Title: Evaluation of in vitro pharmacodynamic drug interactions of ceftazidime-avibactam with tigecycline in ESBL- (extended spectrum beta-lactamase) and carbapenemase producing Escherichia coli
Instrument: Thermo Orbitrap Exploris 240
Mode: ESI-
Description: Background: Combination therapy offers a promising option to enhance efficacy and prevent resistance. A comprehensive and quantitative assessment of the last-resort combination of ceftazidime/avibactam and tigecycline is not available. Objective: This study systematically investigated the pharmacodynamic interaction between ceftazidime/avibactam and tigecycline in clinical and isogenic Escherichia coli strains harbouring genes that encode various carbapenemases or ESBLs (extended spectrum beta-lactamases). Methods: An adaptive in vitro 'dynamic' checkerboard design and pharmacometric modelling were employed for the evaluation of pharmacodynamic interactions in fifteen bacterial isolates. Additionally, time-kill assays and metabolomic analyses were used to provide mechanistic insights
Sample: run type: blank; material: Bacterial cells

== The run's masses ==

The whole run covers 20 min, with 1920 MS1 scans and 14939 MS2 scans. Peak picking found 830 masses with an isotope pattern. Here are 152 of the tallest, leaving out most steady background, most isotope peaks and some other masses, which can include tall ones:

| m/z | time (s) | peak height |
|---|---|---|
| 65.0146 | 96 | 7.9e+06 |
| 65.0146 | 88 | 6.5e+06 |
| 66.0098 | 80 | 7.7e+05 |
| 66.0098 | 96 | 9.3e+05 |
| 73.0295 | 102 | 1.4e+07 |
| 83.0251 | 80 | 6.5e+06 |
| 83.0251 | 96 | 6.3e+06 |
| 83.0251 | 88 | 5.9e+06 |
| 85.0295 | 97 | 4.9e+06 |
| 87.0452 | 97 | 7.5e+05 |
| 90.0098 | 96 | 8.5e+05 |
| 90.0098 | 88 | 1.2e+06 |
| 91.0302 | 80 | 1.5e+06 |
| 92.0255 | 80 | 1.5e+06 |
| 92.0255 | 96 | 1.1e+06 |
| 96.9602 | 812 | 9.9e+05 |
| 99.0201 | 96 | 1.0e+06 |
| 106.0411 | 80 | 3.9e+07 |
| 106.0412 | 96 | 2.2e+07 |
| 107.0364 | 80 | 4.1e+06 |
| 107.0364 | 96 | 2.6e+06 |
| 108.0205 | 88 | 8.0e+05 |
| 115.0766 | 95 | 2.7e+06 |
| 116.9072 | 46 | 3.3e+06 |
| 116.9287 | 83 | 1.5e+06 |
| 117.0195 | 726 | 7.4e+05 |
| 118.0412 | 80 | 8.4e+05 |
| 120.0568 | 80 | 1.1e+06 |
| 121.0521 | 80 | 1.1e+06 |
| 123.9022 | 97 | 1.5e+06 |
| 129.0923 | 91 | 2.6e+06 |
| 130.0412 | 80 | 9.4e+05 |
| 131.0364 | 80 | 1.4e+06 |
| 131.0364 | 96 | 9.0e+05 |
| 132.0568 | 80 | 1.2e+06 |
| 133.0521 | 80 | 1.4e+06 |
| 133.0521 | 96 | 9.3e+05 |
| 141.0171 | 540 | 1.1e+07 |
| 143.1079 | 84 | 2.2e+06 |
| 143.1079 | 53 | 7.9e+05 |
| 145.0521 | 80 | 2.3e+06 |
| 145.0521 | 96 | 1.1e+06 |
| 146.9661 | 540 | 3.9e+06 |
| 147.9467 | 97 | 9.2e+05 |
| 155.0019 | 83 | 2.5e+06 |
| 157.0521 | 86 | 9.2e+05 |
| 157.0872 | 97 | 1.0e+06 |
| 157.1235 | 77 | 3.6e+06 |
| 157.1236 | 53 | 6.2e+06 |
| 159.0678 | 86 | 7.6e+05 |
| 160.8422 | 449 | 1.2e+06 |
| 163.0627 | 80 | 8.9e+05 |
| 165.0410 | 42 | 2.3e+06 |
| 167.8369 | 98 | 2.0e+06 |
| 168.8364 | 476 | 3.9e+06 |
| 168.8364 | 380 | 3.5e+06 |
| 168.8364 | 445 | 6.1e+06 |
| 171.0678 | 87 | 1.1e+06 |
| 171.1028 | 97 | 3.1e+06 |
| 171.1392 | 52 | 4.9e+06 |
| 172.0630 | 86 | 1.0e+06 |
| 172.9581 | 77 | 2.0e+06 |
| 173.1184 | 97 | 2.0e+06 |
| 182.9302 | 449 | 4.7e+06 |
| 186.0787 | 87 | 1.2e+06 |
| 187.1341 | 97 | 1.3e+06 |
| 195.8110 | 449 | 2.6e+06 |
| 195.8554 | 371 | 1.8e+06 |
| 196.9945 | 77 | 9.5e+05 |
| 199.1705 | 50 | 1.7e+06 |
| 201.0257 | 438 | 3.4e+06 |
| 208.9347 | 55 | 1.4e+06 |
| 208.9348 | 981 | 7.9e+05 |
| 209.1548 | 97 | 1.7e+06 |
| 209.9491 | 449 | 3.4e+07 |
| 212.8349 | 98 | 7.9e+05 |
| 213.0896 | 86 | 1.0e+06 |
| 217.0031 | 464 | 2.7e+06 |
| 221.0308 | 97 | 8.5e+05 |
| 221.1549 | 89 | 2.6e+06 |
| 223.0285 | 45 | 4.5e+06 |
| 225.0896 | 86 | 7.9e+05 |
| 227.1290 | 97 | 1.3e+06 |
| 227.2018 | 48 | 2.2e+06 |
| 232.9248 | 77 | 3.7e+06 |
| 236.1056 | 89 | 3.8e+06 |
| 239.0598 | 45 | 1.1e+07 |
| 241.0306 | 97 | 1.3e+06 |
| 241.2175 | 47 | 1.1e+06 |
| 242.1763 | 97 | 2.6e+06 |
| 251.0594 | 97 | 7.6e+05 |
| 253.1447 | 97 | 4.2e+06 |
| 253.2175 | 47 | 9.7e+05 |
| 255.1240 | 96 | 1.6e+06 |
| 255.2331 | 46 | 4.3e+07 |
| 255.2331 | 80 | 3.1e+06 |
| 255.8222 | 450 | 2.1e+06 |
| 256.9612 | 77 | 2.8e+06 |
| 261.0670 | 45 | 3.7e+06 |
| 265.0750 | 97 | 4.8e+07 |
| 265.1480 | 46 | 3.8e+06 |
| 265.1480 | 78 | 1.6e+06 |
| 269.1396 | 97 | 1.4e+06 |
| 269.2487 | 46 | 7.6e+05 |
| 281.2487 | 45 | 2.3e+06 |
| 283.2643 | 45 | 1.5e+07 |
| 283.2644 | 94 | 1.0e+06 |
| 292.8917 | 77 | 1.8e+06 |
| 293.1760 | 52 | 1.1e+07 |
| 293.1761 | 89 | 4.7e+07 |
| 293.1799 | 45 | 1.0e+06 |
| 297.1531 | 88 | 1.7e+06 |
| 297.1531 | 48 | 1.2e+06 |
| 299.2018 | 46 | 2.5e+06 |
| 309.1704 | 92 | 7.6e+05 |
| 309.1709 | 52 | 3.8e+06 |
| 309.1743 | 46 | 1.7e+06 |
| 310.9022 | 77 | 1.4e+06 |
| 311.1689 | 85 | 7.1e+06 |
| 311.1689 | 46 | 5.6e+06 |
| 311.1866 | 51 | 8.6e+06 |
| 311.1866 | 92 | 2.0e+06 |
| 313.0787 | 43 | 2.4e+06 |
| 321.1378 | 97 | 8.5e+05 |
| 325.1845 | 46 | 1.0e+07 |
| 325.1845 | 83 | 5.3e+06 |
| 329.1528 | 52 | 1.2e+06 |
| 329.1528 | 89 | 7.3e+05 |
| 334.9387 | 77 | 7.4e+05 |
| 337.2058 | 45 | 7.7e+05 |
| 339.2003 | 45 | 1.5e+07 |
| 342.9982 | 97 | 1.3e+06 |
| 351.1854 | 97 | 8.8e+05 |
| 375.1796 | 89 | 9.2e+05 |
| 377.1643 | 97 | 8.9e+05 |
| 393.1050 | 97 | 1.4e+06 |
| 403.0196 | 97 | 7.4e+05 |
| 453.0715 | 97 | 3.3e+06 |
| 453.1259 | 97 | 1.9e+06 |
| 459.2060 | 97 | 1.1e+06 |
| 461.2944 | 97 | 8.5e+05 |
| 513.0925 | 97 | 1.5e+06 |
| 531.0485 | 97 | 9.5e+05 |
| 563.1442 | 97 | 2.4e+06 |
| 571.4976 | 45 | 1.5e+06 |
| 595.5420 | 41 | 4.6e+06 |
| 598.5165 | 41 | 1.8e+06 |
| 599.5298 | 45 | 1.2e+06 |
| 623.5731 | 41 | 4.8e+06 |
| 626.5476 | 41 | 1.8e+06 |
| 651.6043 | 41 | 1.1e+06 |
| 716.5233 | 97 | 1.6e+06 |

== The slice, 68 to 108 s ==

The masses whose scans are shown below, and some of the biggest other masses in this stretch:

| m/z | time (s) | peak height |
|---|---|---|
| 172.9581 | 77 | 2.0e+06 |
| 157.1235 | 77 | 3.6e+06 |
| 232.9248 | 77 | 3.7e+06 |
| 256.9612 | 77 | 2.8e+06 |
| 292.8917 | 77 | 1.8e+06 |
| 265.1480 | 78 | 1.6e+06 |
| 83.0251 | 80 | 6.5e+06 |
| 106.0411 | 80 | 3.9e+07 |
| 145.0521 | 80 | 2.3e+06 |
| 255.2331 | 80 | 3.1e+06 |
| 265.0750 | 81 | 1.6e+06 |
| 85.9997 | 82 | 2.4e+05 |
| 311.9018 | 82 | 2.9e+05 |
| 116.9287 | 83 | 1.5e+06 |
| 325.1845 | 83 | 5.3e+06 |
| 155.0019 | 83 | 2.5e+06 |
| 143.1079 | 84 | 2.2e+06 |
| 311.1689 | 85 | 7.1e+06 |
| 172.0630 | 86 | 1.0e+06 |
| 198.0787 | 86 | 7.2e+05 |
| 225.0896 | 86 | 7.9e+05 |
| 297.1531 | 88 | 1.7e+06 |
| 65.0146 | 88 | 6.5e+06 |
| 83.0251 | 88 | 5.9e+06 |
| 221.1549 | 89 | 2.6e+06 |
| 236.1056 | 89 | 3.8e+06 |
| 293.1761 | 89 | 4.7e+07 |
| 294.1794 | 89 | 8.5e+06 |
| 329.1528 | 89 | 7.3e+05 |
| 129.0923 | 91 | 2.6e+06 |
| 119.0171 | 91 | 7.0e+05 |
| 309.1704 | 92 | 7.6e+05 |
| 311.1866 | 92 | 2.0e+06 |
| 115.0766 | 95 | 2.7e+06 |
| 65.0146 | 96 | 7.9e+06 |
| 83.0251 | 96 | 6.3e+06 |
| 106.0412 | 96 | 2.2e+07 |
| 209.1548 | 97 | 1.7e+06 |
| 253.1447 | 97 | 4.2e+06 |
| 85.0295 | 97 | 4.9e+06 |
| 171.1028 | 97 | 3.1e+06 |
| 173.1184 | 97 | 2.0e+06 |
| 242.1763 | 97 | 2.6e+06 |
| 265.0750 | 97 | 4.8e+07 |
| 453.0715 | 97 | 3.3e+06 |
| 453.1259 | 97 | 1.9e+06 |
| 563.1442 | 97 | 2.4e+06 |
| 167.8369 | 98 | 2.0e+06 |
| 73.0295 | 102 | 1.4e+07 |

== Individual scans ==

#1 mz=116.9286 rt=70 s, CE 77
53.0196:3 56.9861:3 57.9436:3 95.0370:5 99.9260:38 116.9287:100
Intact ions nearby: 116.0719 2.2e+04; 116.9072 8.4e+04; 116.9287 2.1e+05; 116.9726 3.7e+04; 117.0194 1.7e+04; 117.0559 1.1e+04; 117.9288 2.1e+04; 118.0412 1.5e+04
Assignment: Likely inorganic or metal-containing ion.

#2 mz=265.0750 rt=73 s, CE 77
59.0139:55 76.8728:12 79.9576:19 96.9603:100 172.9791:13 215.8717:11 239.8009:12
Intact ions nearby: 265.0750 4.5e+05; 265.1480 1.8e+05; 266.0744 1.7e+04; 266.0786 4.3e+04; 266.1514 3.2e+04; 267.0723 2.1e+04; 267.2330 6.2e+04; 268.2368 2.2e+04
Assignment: Best ion formula, uncertain: C10H17O6S-.
Peak assignments: 59.0139: C2H3O2- | 96.9603: HO4S-

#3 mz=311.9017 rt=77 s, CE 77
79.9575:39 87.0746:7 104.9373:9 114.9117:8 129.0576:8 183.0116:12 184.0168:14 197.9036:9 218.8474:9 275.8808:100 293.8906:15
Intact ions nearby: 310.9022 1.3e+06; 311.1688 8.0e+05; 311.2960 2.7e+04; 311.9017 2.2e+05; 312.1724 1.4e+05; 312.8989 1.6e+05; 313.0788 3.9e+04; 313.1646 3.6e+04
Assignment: Likely inorganic or metal-containing ion.

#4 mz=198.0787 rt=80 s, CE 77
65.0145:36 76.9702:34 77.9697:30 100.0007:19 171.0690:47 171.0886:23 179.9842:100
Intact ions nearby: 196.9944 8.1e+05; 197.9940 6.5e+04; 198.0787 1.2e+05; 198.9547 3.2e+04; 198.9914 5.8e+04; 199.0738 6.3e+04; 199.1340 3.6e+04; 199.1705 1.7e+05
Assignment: Ion formula C10H8N5-; adduct and structure open. A better scan would help confirm this. Much of the strong signal is not assigned to this ion.

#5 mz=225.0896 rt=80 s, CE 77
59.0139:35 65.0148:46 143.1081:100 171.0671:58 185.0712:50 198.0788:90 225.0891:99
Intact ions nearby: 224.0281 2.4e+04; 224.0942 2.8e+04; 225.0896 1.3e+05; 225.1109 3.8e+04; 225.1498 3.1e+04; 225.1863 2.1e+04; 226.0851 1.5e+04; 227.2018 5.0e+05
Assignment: C11H9N6-; most likely C11H10N6 as [M-H]-. No structure assigned. A better scan would help confirm this.
Peak assignments: 65.0148: C3HN2- | 171.0671: C9H7N4- (loss of C2H2N2) | 185.0712: C9H7N5-• | 198.0788: C10H8N5- (loss of HCN) | 225.0891: C11H9N6- precursor

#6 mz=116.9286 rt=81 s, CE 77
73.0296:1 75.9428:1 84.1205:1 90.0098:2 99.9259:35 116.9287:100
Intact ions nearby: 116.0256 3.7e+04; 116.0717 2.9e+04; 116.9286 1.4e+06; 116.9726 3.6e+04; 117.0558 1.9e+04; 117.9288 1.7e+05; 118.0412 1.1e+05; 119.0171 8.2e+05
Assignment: Likely inorganic or metal-containing ion.

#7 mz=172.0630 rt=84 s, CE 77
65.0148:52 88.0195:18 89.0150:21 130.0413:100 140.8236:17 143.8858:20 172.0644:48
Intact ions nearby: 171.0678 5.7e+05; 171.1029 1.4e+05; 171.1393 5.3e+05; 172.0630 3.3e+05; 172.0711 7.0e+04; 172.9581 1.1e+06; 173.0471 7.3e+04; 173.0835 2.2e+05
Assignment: C8H6N5-; most likely C8H7N5 as [M-H]-. No structure assigned. A better scan would help confirm this.
Peak assignments: 65.0148: C3HN2- | 130.0413: C7H4N3- (loss of CH2N2) | 172.0644: C8H6N5- precursor
Chance of each structure for C8H7N5 [M-H]-: 2,6-diamino-4-methylpyridine-3,5-dicarbonitrile, Cc1c(C#N)c(N)nc(N)c1C#N, p=17% | none of these, p=83%

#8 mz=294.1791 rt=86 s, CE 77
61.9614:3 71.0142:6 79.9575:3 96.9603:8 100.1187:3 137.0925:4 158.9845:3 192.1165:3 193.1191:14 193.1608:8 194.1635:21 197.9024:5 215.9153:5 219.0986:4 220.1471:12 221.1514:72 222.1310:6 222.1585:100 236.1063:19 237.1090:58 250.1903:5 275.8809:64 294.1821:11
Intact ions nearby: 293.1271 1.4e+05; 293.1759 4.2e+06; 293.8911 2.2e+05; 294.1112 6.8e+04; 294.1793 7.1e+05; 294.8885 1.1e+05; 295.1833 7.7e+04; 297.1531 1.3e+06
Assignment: Ion formula C17H25O4-; adduct and structure open. What was isolated is the M+1 isotope of that ion.

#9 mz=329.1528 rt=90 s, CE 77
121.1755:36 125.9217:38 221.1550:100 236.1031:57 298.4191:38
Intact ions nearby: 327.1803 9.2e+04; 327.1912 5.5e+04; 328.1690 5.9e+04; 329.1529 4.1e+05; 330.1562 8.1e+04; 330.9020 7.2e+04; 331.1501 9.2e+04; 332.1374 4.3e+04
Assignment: Best ion formula, uncertain: C17H26ClO4-. This ion alone may not settle the call.

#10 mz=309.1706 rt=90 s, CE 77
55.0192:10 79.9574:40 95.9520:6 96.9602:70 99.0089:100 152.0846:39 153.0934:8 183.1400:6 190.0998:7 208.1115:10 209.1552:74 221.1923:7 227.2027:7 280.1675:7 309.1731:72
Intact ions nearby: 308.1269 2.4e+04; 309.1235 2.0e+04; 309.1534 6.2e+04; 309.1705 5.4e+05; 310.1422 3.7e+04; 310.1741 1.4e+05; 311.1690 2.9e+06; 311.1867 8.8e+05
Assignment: No confident match or formula.

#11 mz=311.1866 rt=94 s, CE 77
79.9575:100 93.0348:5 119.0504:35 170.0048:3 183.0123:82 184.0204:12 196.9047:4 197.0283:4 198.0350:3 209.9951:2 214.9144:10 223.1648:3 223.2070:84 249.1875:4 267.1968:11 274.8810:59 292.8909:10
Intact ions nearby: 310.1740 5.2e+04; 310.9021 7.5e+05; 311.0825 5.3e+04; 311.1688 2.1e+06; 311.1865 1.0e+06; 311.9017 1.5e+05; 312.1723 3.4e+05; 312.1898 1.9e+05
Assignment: C17H27O5-; most likely C17H28O5 as [M-H]-. No structure assigned. The spectrum may be mixed.

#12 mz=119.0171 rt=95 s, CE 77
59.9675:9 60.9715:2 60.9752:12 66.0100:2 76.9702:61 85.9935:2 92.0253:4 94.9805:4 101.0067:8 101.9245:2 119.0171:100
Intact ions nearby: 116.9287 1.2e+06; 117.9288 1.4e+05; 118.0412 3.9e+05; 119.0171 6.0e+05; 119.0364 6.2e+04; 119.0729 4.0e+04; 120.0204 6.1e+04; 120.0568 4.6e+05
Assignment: Best ion formula, uncertain: C4H7O2S-. Class: Sulfonyls.
Peak assignments: 60.9752: CHOS- (loss of C3H6O) | 76.9702: CHO2S- (loss of C3H6) | 101.0067: C4H5OS- (loss of H2O) | 119.0171: C4H7O2S- precursor

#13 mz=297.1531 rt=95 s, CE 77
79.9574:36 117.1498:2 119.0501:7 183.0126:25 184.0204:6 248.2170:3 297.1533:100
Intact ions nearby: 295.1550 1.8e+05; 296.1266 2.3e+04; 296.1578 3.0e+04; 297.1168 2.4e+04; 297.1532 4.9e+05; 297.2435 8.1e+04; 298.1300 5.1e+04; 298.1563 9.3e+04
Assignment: Tentatively 4-decan-3-ylbenzenesulfonic acid, CCCCCCCC(CC)c1ccc(S(=O)(=O)O)cc1 or a related isomer (C16H26O3S, [M-H]-). Class: Benzene and substituted derivatives.
Peak assignments: 119.0501: C8H7O- | 183.0126: C8H7O3S- | 184.0204: C8H8O3S-• | 297.1533: C16H25O3S- precursor
Chance of each structure for C16H26O3S [M-H]-: 4-decan-3-ylbenzenesulfonic acid, CCCCCCCC(CC)c1ccc(S(=O)(=O)O)cc1, p=26% | 4-decan-5-ylbenzenesulfonic acid, CCCCCC(CCCC)c1ccc(S(=O)(=O)O)cc1, p=13% | C10-LAS, CCCCCCC(CCC)c1ccc(S(=O)(=O)O)cc1, p=10% | 4-decan-2-ylbenzenesulfonic acid, CCCCCCCCC(C)c1ccc(S(=O)(=O)O)cc1, p=9% | none of these, p=42%

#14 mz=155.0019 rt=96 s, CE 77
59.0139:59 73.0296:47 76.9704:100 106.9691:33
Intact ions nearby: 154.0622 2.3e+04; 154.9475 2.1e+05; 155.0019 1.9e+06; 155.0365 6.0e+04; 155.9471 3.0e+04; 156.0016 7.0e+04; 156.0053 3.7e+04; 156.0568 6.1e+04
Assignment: Best ion formula, uncertain: C3H7O5S-.
Peak assignments: 59.0139: C2H3O2- (loss of CH4O3S) | 73.0296: C3H5O2- (loss of H2O3S) | 76.9704: CHO2S- (loss of C2H6O3)

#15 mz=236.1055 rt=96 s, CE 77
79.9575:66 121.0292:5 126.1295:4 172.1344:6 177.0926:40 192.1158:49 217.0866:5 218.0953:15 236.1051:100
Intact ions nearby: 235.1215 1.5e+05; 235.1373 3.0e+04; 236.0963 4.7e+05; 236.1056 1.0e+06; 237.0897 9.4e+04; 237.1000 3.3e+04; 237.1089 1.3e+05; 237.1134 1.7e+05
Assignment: Neutral losses: H2O to 218.0953, CO2 to 192.1158.

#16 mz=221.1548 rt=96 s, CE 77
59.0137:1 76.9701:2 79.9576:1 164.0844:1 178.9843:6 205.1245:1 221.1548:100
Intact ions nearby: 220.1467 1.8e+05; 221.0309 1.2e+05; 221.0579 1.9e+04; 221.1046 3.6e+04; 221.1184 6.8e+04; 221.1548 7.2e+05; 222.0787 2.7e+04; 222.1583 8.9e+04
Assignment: Ion formula C14H21O2-; adduct and structure open. A better scan would help confirm this.

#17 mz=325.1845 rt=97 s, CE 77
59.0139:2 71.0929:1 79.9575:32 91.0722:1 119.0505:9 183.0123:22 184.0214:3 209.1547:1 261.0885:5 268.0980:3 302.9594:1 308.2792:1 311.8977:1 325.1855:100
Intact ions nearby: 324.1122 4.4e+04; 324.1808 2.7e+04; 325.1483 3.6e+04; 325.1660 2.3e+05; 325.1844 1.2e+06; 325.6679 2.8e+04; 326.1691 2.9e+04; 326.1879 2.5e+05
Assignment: C18H29O3S-; most likely C18H30O3S as [M-H]-. No structure assigned.
Peak assignments: 59.0139: C2H3O2- | 119.0505: C8H7O- | 183.0123: C8H7O3S- | 209.1547: C13H21O2- | 325.1855: C18H29O3S- precursor
Chance of each structure for C18H30O3S [M-H]-: 4-dodecan-3-ylbenzenesulfonic acid, CCCCCCCCCC(CC)c1ccc(S(=O)(=O)O)cc1, p=14% | 2-dodecan-3-ylbenzenesulfonic acid, CCCCCCCCCC(CC)c1ccccc1S(=O)(=O)O, p=5% | 4-dodecan-2-ylbenzenesulfonic acid, CCCCCCCCCCC(C)c1ccc(S(=O)(=O)O)cc1, p=5% | none of these, p=76%

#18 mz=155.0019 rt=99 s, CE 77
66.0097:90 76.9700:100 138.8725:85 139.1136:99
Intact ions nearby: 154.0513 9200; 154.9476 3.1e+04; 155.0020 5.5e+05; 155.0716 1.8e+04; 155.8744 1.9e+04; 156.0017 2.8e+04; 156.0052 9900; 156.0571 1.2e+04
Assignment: Best ion formula, uncertain: C3H7O5S-.

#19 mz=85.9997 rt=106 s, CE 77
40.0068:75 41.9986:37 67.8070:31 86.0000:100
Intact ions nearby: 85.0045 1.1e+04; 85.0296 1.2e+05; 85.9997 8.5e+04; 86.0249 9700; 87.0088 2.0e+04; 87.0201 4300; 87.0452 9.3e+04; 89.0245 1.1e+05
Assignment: Ion formula CN3O2-; adduct and structure open.

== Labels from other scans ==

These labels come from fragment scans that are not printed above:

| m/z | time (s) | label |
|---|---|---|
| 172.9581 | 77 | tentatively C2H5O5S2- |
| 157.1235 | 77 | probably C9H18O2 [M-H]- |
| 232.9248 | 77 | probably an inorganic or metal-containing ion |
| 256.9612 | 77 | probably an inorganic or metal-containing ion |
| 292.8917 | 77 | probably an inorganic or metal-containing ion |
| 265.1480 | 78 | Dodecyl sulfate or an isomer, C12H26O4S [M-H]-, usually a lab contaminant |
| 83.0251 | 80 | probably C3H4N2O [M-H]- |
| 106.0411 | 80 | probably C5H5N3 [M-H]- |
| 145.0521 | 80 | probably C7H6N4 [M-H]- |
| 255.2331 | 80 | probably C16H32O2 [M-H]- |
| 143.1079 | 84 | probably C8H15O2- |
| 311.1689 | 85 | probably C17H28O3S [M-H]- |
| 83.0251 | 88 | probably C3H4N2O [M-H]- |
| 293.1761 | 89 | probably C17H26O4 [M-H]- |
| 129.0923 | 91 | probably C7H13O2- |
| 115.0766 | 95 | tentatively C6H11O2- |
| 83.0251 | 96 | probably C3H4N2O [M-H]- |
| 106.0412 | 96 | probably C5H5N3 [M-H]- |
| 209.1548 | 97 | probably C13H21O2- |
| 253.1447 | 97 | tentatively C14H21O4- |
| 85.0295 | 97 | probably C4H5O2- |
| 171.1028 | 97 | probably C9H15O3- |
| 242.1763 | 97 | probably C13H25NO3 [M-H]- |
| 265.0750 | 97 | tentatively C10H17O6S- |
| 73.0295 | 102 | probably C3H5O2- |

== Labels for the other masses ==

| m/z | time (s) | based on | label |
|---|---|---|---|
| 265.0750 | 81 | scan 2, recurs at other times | tentatively C10H17O6S- (perhaps background, or a peak's tail) |
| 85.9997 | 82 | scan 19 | probably CN3O2- |
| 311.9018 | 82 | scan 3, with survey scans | probably an isotope peak of 310.9022 |
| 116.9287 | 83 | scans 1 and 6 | probably an inorganic or metal-containing ion |
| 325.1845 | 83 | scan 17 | probably C18H30O3S [M-H]- |
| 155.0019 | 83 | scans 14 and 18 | tentatively C3H7O5S- |
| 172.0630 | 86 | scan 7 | probably C8H7N5 [M-H]- |
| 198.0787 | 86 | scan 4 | probably C10H8N5- (the spectrum may be mixed) |
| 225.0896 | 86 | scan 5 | probably C11H10N6 [M-H]- |
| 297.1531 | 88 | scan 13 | tentatively 4-decan-3-ylbenzenesulfonic acid or an isomer, C16H26O3S [M-H]-, usually a lab contaminant |
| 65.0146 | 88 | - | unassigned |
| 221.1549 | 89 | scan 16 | probably C14H21O2- |
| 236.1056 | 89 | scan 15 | unassigned |
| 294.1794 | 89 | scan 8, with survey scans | probably an isotope peak of 293.1761 |
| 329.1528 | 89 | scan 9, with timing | probably [M+Cl]- of the molecule that gives 293.1761 (C17H26O4) |
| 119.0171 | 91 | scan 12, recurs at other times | tentatively C4H7O2S- (perhaps background, or a peak's tail) |
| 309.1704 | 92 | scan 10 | unassigned |
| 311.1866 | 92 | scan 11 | probably C17H28O5 [M-H]- (the spectrum may be mixed) |
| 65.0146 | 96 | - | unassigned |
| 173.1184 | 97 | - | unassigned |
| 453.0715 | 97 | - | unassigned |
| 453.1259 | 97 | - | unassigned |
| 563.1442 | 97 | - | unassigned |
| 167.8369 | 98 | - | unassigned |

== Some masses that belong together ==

- At 89 s, 2 masses probably come from one molecule, C17H26O4: 293.1761 [M-H]- and 329.1528 [M+Cl]-.